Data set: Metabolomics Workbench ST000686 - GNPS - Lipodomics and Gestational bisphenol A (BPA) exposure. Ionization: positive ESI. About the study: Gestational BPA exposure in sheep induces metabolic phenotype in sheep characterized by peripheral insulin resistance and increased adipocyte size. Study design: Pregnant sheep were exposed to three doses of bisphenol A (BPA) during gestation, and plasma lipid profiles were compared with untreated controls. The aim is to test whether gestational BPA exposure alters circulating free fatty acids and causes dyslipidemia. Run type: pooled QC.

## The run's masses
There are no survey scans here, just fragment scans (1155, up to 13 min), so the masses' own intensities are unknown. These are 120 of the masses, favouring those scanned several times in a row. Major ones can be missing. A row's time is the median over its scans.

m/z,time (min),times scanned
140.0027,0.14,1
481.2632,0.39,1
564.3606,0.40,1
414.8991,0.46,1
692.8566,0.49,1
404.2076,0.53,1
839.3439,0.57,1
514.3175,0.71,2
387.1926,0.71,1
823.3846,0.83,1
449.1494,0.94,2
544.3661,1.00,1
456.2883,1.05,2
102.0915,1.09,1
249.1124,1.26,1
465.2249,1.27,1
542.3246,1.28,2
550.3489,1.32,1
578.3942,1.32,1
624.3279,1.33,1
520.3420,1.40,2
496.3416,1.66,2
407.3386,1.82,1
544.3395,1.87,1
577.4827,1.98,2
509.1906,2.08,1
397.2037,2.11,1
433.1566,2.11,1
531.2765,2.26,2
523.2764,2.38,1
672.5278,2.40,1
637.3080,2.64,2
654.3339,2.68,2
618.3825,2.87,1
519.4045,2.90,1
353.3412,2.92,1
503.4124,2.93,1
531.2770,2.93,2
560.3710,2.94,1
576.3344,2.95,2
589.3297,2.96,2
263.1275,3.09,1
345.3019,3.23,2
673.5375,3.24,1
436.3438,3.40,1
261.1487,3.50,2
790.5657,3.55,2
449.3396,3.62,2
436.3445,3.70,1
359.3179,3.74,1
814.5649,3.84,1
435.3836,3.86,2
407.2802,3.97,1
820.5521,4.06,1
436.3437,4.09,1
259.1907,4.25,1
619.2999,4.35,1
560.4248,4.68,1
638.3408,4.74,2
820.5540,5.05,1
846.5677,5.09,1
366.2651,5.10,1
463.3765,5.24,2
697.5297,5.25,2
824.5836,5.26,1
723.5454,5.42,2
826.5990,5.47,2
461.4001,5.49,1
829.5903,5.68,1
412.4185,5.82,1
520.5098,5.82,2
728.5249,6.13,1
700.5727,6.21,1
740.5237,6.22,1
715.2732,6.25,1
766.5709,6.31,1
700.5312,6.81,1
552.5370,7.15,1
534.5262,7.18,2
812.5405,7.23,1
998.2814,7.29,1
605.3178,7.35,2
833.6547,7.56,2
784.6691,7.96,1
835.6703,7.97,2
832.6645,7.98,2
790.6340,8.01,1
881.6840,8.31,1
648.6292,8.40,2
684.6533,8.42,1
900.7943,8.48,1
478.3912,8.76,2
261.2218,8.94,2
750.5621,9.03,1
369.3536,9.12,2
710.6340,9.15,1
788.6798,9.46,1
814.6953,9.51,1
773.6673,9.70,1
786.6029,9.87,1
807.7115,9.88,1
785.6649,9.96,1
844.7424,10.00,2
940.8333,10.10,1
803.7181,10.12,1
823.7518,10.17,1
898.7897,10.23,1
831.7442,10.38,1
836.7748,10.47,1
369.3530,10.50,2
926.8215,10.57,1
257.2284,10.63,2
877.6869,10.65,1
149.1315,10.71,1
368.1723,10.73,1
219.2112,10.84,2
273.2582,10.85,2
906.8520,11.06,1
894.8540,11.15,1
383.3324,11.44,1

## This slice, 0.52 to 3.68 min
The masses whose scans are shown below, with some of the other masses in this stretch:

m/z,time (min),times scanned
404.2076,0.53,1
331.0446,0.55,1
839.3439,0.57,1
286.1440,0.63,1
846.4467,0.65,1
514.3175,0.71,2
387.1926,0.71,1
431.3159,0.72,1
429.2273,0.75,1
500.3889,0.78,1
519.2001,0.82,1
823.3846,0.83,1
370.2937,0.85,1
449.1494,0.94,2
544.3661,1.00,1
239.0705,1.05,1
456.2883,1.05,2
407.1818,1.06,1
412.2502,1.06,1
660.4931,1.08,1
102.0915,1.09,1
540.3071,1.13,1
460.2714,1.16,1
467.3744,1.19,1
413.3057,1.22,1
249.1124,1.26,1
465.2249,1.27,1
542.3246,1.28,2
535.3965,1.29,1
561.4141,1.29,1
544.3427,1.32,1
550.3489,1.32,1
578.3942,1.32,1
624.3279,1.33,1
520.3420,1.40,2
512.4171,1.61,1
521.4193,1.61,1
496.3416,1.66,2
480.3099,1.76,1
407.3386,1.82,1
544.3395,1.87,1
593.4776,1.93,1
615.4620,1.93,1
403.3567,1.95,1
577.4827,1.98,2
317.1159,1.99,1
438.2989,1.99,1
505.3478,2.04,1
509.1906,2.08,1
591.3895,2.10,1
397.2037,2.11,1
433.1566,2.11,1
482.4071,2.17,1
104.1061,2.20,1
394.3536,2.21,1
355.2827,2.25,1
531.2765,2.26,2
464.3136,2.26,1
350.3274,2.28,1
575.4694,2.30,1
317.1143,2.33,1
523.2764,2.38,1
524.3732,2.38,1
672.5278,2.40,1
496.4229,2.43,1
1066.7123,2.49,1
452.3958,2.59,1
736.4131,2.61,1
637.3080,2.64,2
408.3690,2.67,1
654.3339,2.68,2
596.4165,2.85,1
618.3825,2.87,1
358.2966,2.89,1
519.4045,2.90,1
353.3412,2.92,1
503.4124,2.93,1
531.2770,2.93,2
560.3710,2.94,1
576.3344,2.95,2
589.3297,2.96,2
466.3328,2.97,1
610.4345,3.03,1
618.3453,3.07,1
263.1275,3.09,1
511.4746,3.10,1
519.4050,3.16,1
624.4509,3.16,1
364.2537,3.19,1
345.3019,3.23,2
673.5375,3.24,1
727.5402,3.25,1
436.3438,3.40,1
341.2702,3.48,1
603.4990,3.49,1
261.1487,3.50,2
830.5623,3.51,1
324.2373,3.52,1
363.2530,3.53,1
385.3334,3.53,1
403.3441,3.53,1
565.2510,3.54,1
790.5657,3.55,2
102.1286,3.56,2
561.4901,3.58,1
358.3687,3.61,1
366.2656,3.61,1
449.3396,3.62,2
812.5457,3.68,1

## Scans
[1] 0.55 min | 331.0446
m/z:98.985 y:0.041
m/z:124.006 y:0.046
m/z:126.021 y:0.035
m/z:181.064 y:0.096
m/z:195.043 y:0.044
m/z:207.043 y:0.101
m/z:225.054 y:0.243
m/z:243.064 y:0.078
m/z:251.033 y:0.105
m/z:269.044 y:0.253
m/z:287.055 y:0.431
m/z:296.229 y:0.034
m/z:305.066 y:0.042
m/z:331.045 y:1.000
Probably not a sample metabolite as such: calcium adduct ion, CaC10H15N2O8+. A better scan would help confirm this. Confidence 0.59.

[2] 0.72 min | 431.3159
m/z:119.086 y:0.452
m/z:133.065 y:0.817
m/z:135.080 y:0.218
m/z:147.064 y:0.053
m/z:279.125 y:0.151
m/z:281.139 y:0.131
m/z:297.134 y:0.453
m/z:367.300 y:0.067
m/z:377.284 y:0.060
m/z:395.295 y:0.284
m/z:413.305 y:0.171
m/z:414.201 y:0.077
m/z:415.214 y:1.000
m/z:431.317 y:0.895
The ion is C27H43O4+. Confidence 0.94. Class: Steroids and steroid derivatives.
Fragment ions: 119.086 C9H11+; 133.065 C9H9O+; 135.080 C9H11O+; 147.064 C6H11O4+; 367.300 C26H39O+ (CH2O2 + H2O lost); 377.284 C27H37O+ (3 H2O lost); 395.295 C27H39O2+ (2 H2O lost); 413.305 C27H41O3+ (H2O lost); 431.317 C27H43O4+ (precursor)

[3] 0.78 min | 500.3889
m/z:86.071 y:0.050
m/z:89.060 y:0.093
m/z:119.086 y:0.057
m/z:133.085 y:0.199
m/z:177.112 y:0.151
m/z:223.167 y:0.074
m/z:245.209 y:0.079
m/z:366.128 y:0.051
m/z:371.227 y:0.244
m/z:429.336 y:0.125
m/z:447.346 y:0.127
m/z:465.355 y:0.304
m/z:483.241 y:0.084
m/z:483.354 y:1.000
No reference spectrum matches. Formula: undetermined. By mass alone: 119.086 C9H11+, 89.060 C4H9O2+, 86.071 C3H8N3+.

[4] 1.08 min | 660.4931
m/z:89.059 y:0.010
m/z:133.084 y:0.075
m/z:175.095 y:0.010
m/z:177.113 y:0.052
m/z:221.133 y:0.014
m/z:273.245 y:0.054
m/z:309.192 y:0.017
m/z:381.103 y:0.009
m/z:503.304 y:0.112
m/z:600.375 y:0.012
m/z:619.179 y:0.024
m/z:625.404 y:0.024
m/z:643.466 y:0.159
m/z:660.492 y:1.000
The ion is C32H70NO12+. Confidence 0.99. Class: Organooxygen compounds.
Fragment ions: 177.113 C8H17O4+; 221.133 C17H17+; 273.245 C19H31N+•; 309.192 C14H29O7+; 503.304 C22H47O12+; 643.466 C32H67O12+ (NH3 lost); 660.492 C32H70NO12+ (precursor)

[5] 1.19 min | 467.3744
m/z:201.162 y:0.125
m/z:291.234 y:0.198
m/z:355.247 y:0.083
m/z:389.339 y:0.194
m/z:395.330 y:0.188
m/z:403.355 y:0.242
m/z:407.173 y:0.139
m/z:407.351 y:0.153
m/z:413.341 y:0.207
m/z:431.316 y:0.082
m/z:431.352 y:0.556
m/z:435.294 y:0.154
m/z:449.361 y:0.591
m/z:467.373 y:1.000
Best ion formula, uncertain: C28H51O5+. Confidence 0.77.
Fragment ions: 291.234 C19H31O2+; 355.247 C20H35O5+; 395.330 C28H43O+; 403.355 C27H47O2+ (CH2O2 + H2O lost); 407.351 C26H47O3+ (C2H4O2 lost); 413.341 C28H45O2+ (3 H2O lost); 431.352 C28H47O3+ (2 H2O lost); 449.361 C28H49O4+ (H2O lost); 467.373 C28H51O5+ (precursor)

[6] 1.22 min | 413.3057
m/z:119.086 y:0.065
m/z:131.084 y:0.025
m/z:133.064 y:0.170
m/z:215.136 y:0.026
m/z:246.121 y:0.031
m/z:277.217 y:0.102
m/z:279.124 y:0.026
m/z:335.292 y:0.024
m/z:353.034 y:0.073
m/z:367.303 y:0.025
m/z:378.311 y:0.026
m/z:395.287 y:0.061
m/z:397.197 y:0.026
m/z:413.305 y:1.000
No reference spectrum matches. Formula: undetermined. By mass alone: 119.086 C9H11+.

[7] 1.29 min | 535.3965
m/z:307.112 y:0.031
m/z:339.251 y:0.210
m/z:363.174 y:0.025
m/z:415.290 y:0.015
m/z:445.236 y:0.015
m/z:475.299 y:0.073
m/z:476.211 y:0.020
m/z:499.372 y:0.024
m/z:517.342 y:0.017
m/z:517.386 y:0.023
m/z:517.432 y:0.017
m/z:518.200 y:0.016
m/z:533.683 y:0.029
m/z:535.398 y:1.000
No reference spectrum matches. Formula: undetermined. Mass differences fit H2O to 517.386, 2 H2O to 499.372.

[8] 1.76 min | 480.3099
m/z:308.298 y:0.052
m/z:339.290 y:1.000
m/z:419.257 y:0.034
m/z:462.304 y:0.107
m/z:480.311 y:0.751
Lipid: LPE 18:1 (C23H46NO7P, [M+H]+).
Fragment ions: 339.290 C21H39O3+; 480.311 C23H47NO7P+ (precursor)

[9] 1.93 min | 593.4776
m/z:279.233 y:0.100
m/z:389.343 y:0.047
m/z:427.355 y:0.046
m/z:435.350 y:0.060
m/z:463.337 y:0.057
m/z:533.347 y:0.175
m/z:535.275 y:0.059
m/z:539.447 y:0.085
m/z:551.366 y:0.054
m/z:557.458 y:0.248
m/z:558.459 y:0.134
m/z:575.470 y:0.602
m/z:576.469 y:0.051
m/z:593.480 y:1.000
The ion is C36H65O6+. Confidence 0.96.
Fragment ions: 279.233 C18H31O2+; 389.343 C26H45O2+; 435.350 C27H47O4+; 539.447 C36H59O3+ (3 H2O lost); 557.458 C36H61O4+ (2 H2O lost); 575.470 C36H63O5+ (H2O lost); 593.480 C36H65O6+ (precursor)

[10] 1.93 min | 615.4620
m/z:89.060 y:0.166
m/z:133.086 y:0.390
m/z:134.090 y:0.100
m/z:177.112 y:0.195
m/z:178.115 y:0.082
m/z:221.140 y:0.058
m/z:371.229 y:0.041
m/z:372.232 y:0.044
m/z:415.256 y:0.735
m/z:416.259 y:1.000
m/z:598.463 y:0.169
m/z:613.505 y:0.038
The ion is C36H64NaO6+. Another ion of the same compound would help confirm this.

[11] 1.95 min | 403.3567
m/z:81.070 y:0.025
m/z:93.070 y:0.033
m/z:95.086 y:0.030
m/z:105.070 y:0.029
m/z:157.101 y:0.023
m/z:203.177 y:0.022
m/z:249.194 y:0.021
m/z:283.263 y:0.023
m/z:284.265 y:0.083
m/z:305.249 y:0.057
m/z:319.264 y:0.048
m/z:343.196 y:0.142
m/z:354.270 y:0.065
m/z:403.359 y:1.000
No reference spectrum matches. Formula: undetermined. By mass alone: 157.101 C12H13+, 105.070 C8H9+, 95.086 C7H11+, 93.070 C7H9+, 81.070 C6H9+.

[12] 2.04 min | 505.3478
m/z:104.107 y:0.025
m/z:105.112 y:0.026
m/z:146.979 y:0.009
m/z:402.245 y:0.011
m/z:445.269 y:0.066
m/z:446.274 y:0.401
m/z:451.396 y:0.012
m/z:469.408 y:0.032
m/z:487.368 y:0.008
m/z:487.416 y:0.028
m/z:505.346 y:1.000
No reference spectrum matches. Formula: undetermined. Mass differences fit C3H9N to 446.274. By mass alone: 104.107 C5H14NO+.

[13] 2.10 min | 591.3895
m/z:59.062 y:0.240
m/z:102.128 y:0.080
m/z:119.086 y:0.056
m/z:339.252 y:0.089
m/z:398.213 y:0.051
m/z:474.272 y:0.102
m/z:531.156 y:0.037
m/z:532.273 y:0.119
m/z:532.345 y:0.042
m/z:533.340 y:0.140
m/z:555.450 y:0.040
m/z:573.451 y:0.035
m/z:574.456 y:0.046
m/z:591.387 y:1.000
Best ion formula, uncertain: C29H60KO9+. Another ion of the same compound would help confirm this.

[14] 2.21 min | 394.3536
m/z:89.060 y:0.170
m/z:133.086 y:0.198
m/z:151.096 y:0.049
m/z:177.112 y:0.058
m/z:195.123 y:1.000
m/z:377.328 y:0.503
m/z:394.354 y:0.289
C21H48NO5+; most likely C21H44O5 as [M+NH4]+. No structure assigned. Confidence 0.95.
Fragment ions: 151.096 C6H15O4+; 195.123 C8H19O5+; 377.328 C21H45O5+ (NH3 lost); 394.354 C21H48NO5+ (precursor)
Ranked candidates for C21H44O5 [M+NH4]+: 2-[2-[2-(2-tridecoxyethoxy)ethoxy]ethoxy]ethanol, CCCCCCCCCCCCCOCCOCCOCCOCCO (0.26); 2-[2-[2-[2-(11-methyldodecoxy)ethoxy]ethoxy]ethoxy]ethanol, CC(C)CCCCCCCCCCOCCOCCOCCOCCO (0.03); not listed (0.71)

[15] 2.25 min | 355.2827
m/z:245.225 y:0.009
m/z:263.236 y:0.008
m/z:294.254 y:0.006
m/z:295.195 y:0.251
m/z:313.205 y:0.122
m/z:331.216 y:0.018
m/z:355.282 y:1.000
The ion is C19H40NaO4+. Another ion of the same compound would help confirm this.

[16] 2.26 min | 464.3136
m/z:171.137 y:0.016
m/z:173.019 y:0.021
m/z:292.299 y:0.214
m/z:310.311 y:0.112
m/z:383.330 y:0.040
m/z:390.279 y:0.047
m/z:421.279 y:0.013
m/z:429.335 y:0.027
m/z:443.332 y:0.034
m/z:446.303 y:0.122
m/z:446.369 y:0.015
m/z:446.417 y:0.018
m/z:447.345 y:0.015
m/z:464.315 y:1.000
Lipid LPE O-18:2 (C23H46NO6P, [M+H]+); chains and positions are not fixed. Confidence 0.91.
Fragment ions: 292.299 C20H38N+; 310.311 C20H40NO+; 390.279 C20H41NO4P+ (C3H6O2 lost); 446.303 C23H45NO5P+ (H2O lost); 464.315 C23H47NO6P+ (precursor)

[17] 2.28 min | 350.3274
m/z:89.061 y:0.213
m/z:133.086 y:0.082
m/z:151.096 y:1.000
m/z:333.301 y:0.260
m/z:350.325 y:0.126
Tentatively 2-[2-(2-tridecoxyethoxy)ethoxy]ethanol, CCCCCCCCCCCCCOCCOCCOCCO or a related isomer (C19H40O4, [M+NH4]+). Confidence 0.51. Class: Organooxygen compounds.
Fragment ions: 151.096 C6H15O4+; 333.301 C19H41O4+ (NH3 lost); 350.325 C19H44NO4+ (precursor)

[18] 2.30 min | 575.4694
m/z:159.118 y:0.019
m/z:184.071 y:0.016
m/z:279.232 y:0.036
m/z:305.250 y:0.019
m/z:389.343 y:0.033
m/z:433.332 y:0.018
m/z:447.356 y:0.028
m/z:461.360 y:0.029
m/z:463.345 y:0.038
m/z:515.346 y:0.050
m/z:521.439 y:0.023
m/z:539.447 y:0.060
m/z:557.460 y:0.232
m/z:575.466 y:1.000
Best ion formula, uncertain: C36H63O5+. Confidence 0.56.
Fragment ions: 159.118 C12H15+; 279.232 C18H31O2+; 389.343 C26H45O2+; 433.332 C27H45O4+; 461.360 C29H49O4+; 463.345 C28H47O5+; 521.439 C36H57O2+ (3 H2O lost); 539.447 C36H59O3+ (2 H2O lost); 557.460 C36H61O4+ (H2O lost); 575.466 C36H63O5+ (precursor)

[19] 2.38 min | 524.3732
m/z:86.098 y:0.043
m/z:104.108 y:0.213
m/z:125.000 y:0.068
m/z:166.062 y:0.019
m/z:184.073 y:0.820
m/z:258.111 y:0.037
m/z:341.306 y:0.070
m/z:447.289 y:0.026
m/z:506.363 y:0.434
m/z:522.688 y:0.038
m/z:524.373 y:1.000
Fragments are those of a lysophosphatidylcholine. Mass fits LPC 18:0, C26H54NO7P, as [M+H]+.
Fragment ions: 104.108 C5H14NO+; 125.000 C2H6O4P+; 184.073 C5H15NO4P+; 258.111 C8H21NO6P+; 341.306 C21H41O3+; 506.363 C26H53NO6P+ (H2O lost); 524.373 C26H55NO7P+ (precursor)

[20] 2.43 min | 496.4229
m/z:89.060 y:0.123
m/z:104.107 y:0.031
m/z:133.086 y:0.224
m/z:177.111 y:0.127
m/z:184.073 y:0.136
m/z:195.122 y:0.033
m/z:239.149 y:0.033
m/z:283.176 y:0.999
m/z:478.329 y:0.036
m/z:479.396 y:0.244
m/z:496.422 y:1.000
C26H58NO7+; most likely C26H54O7 as [M+NH4]+. No structure assigned. Confidence 0.98. Class: Organooxygen compounds.
Fragment ions: 283.176 C12H27O7+; 479.396 C26H55O7+ (NH3 lost); 496.422 C26H58NO7+ (precursor)
Ranked candidates for C26H54O7 [M+NH4]+: 3,6,9,12,15,18-Hexaoxadotriacontan-1-ol, CCCCCCCCCCCCCCOCCOCCOCCOCCOCCOCCO (0.48); CCCCCCCCCCCCC(C)OCCOCCOCCOCCOCCOCCO (in silico) (0.05); not listed (0.47)

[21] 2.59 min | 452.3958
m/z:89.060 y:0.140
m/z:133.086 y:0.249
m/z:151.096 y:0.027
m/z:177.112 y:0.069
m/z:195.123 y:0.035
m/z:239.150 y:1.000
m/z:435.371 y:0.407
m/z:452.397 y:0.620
C24H54NO6+; most likely C24H50O6 as [M+NH4]+. No structure assigned. Confidence 0.98.
Fragment ions: 239.150 C10H23O6+; 435.371 C24H51O6+ (NH3 lost); 452.397 C24H54NO6+ (precursor)
Ranked candidates for C24H50O6 [M+NH4]+: CCCCCCCCCCCCCCOCCOCCOCCOCCOCCO (0.43); CCCCCCCCCCCCC(C)OCCOCCOCCOCCOCCO (in silico) (0.05); not listed (0.52)

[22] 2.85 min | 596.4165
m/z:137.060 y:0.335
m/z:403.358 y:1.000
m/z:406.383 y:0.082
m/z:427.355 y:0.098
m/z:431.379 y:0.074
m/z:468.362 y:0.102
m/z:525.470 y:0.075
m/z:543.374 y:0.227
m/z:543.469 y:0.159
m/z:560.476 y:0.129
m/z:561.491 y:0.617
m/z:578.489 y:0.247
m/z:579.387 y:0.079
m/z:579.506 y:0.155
The ion is C33H58NO8+. Confidence 0.99.
Fragment ions: 137.060 C8H9O2+; 403.358 C27H47O2+; 427.355 C29H47O2+; 468.362 C31H48O3+•; 543.374 C29H53NO8+•; 579.387 C33H55O8+ (NH3 lost)

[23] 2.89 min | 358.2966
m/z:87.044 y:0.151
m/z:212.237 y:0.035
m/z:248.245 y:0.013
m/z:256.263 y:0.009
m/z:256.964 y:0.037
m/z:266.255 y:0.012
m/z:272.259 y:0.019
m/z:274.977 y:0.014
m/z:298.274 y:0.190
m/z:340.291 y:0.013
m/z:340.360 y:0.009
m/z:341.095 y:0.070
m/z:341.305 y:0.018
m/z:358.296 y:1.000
The ion is C20H40NO4+. Confidence 0.99.
Fragment ions: 87.044 C4H7O2+; 212.237 C14H30N+; 256.263 C16H34NO+; 272.259 C16H34NO2+ (C4H6O2 lost); 298.274 C18H36NO2+ (C2H4O2 lost); 358.296 C20H40NO4+ (precursor)

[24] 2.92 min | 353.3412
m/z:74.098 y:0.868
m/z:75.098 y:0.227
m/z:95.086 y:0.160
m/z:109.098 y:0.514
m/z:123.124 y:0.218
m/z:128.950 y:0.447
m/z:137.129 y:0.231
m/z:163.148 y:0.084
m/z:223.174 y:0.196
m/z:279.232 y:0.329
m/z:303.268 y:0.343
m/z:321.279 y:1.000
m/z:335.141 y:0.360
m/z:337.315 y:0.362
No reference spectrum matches. Formula: undetermined. By mass alone: 95.086 C7H11+.

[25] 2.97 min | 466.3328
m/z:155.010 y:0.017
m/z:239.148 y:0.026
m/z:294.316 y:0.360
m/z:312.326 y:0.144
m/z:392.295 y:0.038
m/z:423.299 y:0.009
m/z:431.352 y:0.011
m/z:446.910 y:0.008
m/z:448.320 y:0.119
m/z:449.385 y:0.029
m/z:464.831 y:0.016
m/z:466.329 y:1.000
C23H49NO6P+; most likely C23H48NO6P as [M+H]+. No structure assigned. Confidence 0.97.
Fragment ions: 155.010 C3H8O5P+; 294.316 C20H40N+; 312.326 C20H42NO+; 392.295 C20H43NO4P+ (C3H6O2 lost); 448.320 C23H47NO5P+ (H2O lost); 466.329 C23H49NO6P+ (precursor)

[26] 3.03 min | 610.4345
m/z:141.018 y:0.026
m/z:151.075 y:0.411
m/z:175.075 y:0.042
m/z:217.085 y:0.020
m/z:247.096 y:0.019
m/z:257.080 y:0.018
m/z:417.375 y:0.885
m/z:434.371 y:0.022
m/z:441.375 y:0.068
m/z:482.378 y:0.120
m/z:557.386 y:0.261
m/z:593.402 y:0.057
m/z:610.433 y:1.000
C34H60NO8+; most likely C34H56O8 as [M+NH4]+. No structure assigned. Confidence 1.00.
Fragment ions: 151.075 C9H11O2+; 175.075 C11H11O2+; 417.375 C28H49O2+; 441.375 C30H49O2+; 482.378 C32H50O3+•; 557.386 C34H53O6+ (2 H2O + NH3 lost); 593.402 C34H57O8+ (NH3 lost); 610.433 C34H60NO8+ (precursor)
Ranked candidates for C34H56O8 [M+NH4]+: Cc1c(OC2OC(C(=O)O)C(O)C(O)C2O)cc2c(c1C)OC(C)(CCCC(C)CCCC(C)CCCC(C)C)CC2 (in silico) (0.19); not listed (0.81)

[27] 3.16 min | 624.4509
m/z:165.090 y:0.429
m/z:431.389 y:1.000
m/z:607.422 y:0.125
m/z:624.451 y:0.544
C35H62NO8+; most likely C35H58O8 as [M+NH4]+. No structure assigned. Confidence 1.00.
Fragment ions: 165.090 C10H13O2+; 431.389 C29H51O2+; 607.422 C35H59O8+ (NH3 lost); 624.451 C35H62NO8+ (precursor)
Ranked candidates for C35H58O8 [M+NH4]+: Cc1c(C)c2c(c(C)c1OC1OC(C(=O)O)C(O)C(O)C1O)CCC(C)(CCCC(C)CCCC(C)CCCC(C)C)O2 (in silico) (0.23); not listed (0.77)

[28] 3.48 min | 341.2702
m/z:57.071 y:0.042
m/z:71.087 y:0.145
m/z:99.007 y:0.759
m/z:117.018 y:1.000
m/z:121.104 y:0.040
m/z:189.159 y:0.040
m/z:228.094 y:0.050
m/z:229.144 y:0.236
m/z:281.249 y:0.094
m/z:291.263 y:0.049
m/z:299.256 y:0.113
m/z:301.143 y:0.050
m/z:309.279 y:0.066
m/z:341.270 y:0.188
Likely Bis(2-ethylhexyl), CCCCC(CC)COC(=O)C=CC(=O)OCC(CC)CCCC (C20H36O4, [M+H]+). Confidence 0.77. Class: Fatty Acyls.
Fragment ions: 99.007 C4H3O3+; 117.018 C4H5O4+; 229.144 C12H21O4+ (piece *OC(=O)C=CC(=O)OCC(CC)CCCC); 281.249 C18H33O2+ (C2H4O2 lost); 341.270 C20H37O4+ (precursor)
Ranked candidates for C20H36O4 [M+H]+: Bis(2-ethylhexyl), CCCCC(CC)COC(=O)C=CC(=O)OCC(CC)CCCC (0.77); not listed (0.23)

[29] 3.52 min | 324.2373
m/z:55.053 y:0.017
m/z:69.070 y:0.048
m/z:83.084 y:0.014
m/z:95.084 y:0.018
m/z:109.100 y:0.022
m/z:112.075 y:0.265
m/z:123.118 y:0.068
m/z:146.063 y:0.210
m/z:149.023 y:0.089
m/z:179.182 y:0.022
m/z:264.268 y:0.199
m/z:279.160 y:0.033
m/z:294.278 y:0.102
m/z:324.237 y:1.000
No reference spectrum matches. Ranked ion formulas (unconfirmed): C19H34NOS+, score 0.75. If right, neutral C19H33NOS, [M+H]+. If C19H34NOS+: assigned ions: 264.268 C18H34N+, 146.063 C6H12NOS+, 123.118 C9H15+, 112.075 C6H10NO+, 69.070 C5H9+.

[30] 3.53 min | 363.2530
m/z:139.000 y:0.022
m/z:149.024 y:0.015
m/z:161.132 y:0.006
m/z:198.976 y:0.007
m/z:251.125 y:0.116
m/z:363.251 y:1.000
Comes out with scan 28, and the two masses fit one molecule, C20H36O4, as [M+H]+ there and [M+Na]+ here. So this ion is probably C20H36NaO4+.
Fragment ions: 139.000 C4H4NaO4+; 161.132 C12H17+; 251.125 C12H20NaO4+; 363.251 C20H36NaO4+ (precursor)

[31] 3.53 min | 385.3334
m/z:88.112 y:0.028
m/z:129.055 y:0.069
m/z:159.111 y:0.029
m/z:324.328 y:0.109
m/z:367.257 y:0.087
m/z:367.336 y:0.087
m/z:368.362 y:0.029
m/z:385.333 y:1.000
Best ion formula, uncertain: C23H45O4+. Another ion of the same compound would help confirm this.

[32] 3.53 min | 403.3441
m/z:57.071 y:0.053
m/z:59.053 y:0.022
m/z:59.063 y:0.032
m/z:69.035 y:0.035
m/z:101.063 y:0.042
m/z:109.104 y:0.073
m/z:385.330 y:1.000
C23H47O5+; most likely C23H46O5 as [M+H]+. No structure assigned. A better scan would help confirm this. Confidence 0.90.
Fragment ions: 57.071 C4H9+; 385.330 C23H45O4+ (H2O lost)
Ranked candidates for C23H46O5 [M+H]+: [3-hydroxy-2,2-bis(hydroxymethyl)propyl] octadecanoate, CCCCCCCCCCCCCCCCCC(=O)OCC(CO)(CO)CO (0.13); CC(CCC(C(=O)OCC(CO)(CO)CO)C(C)CC(C)(C)C)CC(C)(C)C (0.03); not listed (0.84)

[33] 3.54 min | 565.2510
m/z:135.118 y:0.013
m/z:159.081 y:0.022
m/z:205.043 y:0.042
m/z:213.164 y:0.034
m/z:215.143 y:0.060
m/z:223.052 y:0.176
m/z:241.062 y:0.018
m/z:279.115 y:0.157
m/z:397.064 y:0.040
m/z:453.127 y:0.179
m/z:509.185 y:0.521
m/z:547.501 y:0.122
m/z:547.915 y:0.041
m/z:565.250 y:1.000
Best ion formula, uncertain: C29H43O7P2+. Confidence 0.58.
Fragment ions: 159.081 C11H11O+; 213.164 C16H21+; 215.143 C15H19O+; 223.052 C11H12O3P+; 279.115 C15H20O3P+; 509.185 C25H35O7P2+ (C4H8 lost); 565.250 C29H43O7P2+ (precursor)

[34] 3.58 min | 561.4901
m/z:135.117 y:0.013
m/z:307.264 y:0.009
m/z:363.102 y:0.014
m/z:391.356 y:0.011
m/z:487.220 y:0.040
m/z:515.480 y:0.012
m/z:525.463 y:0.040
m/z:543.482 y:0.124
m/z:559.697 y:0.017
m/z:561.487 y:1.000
Best ion formula, uncertain: C36H65O4+.

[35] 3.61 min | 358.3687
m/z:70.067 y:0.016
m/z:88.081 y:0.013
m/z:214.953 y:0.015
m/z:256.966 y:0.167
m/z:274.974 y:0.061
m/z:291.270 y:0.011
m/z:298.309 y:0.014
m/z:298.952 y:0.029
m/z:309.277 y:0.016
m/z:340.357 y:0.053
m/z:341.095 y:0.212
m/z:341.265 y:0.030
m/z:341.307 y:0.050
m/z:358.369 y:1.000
Best ion formula, uncertain: C22H48NO2+.

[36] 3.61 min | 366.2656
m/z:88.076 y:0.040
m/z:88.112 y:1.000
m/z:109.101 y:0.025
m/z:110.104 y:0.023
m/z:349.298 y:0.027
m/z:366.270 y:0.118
Best ion formula, uncertain: C21H36NO4+. Confidence 0.85.
Fragment ions: 88.076 C4H10NO+; 88.112 C5H14N+

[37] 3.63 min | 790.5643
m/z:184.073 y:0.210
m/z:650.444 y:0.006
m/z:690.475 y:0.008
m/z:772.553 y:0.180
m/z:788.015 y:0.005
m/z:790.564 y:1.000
Best ion formula, uncertain: C42H81NO10P+. Confidence 0.90.
Fragment ions: 184.073 C5H15NO4P+; 772.553 C42H79NO9P+ (H2O lost); 790.564 C42H81NO10P+ (precursor)

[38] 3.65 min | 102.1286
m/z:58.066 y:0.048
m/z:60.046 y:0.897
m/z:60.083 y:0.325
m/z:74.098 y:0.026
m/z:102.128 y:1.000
Best ion formula, uncertain: C6H16N+.

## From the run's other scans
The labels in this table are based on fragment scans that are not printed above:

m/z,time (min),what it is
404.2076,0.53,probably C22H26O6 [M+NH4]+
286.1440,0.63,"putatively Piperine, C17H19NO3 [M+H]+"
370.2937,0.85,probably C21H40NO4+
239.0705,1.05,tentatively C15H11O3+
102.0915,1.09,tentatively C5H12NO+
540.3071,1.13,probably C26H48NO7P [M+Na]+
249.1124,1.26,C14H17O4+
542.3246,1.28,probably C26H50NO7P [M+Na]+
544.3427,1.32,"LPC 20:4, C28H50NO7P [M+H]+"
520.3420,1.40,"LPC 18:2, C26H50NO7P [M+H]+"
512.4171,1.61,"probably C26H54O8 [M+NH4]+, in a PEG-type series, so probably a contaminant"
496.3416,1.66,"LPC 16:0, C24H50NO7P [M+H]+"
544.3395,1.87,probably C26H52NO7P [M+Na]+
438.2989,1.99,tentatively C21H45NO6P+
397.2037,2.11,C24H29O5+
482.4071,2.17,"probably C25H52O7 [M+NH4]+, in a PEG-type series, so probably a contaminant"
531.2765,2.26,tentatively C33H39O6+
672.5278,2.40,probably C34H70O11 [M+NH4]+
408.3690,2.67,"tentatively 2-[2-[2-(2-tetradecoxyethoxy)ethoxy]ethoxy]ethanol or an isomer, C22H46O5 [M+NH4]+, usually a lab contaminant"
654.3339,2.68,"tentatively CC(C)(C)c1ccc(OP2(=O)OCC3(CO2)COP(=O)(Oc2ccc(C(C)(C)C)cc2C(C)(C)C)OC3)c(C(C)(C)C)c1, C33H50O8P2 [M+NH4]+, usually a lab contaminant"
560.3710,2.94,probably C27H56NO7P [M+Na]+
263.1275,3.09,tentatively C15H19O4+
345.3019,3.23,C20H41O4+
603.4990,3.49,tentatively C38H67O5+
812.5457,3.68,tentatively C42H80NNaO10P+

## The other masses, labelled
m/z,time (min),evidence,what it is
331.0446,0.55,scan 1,probably a calcium adduct ion
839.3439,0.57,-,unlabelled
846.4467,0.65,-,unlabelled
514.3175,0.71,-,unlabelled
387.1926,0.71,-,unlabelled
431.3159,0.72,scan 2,C27H43O4+
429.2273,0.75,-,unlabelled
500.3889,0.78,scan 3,unlabelled
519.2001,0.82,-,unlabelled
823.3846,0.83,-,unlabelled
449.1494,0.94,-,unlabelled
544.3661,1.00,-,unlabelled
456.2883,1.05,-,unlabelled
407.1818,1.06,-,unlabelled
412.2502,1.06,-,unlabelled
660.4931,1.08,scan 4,C32H70NO12+
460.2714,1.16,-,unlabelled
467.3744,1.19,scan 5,tentatively C28H51O5+
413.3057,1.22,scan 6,unlabelled
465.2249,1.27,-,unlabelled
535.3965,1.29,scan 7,unlabelled
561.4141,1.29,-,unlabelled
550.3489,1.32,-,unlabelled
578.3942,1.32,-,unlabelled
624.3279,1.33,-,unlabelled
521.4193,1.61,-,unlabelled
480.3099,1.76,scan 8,"LPE 18:1, C23H46NO7P [M+H]+"
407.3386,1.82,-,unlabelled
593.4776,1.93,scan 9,C36H65O6+
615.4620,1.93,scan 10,probably C36H64NaO6+
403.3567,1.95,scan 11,unlabelled
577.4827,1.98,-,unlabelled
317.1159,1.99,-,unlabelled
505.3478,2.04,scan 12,unlabelled
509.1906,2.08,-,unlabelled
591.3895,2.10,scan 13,tentatively C29H60KO9+
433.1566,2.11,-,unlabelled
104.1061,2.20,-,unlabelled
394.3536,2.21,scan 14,"probably C21H44O5 [M+NH4]+, in a PEG-type series, so probably a contaminant"
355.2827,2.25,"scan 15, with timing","probably [M+Na]+ of the molecule that gives 350.3274 (tentatively 2-[2-(2-tridecoxyethoxy)ethoxy]ethanol or an isomer), usually a lab contaminant"
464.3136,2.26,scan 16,"LPE O-18:2, C23H46NO6P [M+H]+"
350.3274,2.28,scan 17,"tentatively 2-[2-(2-tridecoxyethoxy)ethoxy]ethanol or an isomer, C19H40O4 [M+NH4]+, usually a lab contaminant"
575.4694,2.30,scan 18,tentatively C36H63O5+
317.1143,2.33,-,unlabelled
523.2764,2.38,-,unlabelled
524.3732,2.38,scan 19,"LPC 18:0, C26H54NO7P [M+H]+"
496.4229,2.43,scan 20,"probably C26H54O7 [M+NH4]+, in a PEG-type series, so probably a contaminant"
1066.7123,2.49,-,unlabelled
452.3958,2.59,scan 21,"probably C24H50O6 [M+NH4]+, in a PEG-type series, so probably a contaminant"
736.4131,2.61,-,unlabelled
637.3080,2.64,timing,"probably [M+H]+ of the molecule that gives 654.3339 (C33H50O8P2), usually a lab contaminant"
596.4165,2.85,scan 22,C33H58NO8+
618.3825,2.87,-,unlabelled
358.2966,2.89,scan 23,C20H40NO4+
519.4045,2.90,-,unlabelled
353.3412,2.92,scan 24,unlabelled
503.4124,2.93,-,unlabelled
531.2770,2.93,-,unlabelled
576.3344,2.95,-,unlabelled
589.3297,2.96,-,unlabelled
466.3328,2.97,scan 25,probably C23H48NO6P [M+H]+
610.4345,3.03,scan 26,probably C34H56O8 [M+NH4]+
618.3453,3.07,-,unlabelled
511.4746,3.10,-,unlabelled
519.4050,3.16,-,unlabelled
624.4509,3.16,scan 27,probably C35H58O8 [M+NH4]+
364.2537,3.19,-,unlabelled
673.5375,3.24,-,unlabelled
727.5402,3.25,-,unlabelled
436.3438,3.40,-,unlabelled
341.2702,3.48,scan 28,"likely Bis(2-ethylhexyl), C20H36O4 [M+H]+, usually a lab contaminant"
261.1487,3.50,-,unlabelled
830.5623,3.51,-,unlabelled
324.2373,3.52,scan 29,unlabelled
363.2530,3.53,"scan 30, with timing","probably [M+Na]+ of the molecule that gives 341.2702 (likely Bis(2-ethylhexyl)), usually a lab contaminant"
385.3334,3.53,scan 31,tentatively C23H45O4+
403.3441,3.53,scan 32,probably C23H46O5 [M+H]+
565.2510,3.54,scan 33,tentatively C29H43O7P2+
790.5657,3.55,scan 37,tentatively C42H81NO10P+
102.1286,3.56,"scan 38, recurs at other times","tentatively C6H16N+ (perhaps background, or a peak's tail)"
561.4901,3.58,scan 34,tentatively C36H65O4+
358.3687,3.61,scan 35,tentatively C22H48NO2+
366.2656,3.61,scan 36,tentatively C21H36NO4+
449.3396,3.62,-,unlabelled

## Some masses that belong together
- At 2.28 min, 2 masses probably come from one molecule, tentatively 2-[2-(2-tridecoxyethoxy)ethoxy]ethanol or an isomer (C19H40O4), usually a lab contaminant: 350.3274 [M+NH4]+ and 355.2827 [M+Na]+.
- At 2.68 min, 2 masses probably come from one molecule, tentatively CC(C)(C)c1ccc(OP2(=O)OCC3(CO2)COP(=O)(Oc2ccc(C(C)(C)C)cc2C(C)(C)C)OC3)c(C(C)(C)C)c1 (C33H50O8P2), usually a lab contaminant: 654.3339 [M+NH4]+ and 637.3080 [M+H]+.
- At 3.48 min, 2 masses probably come from one molecule, likely Bis(2-ethylhexyl) (C20H36O4), usually a lab contaminant: 341.2702 [M+H]+ and 363.2530 [M+Na]+.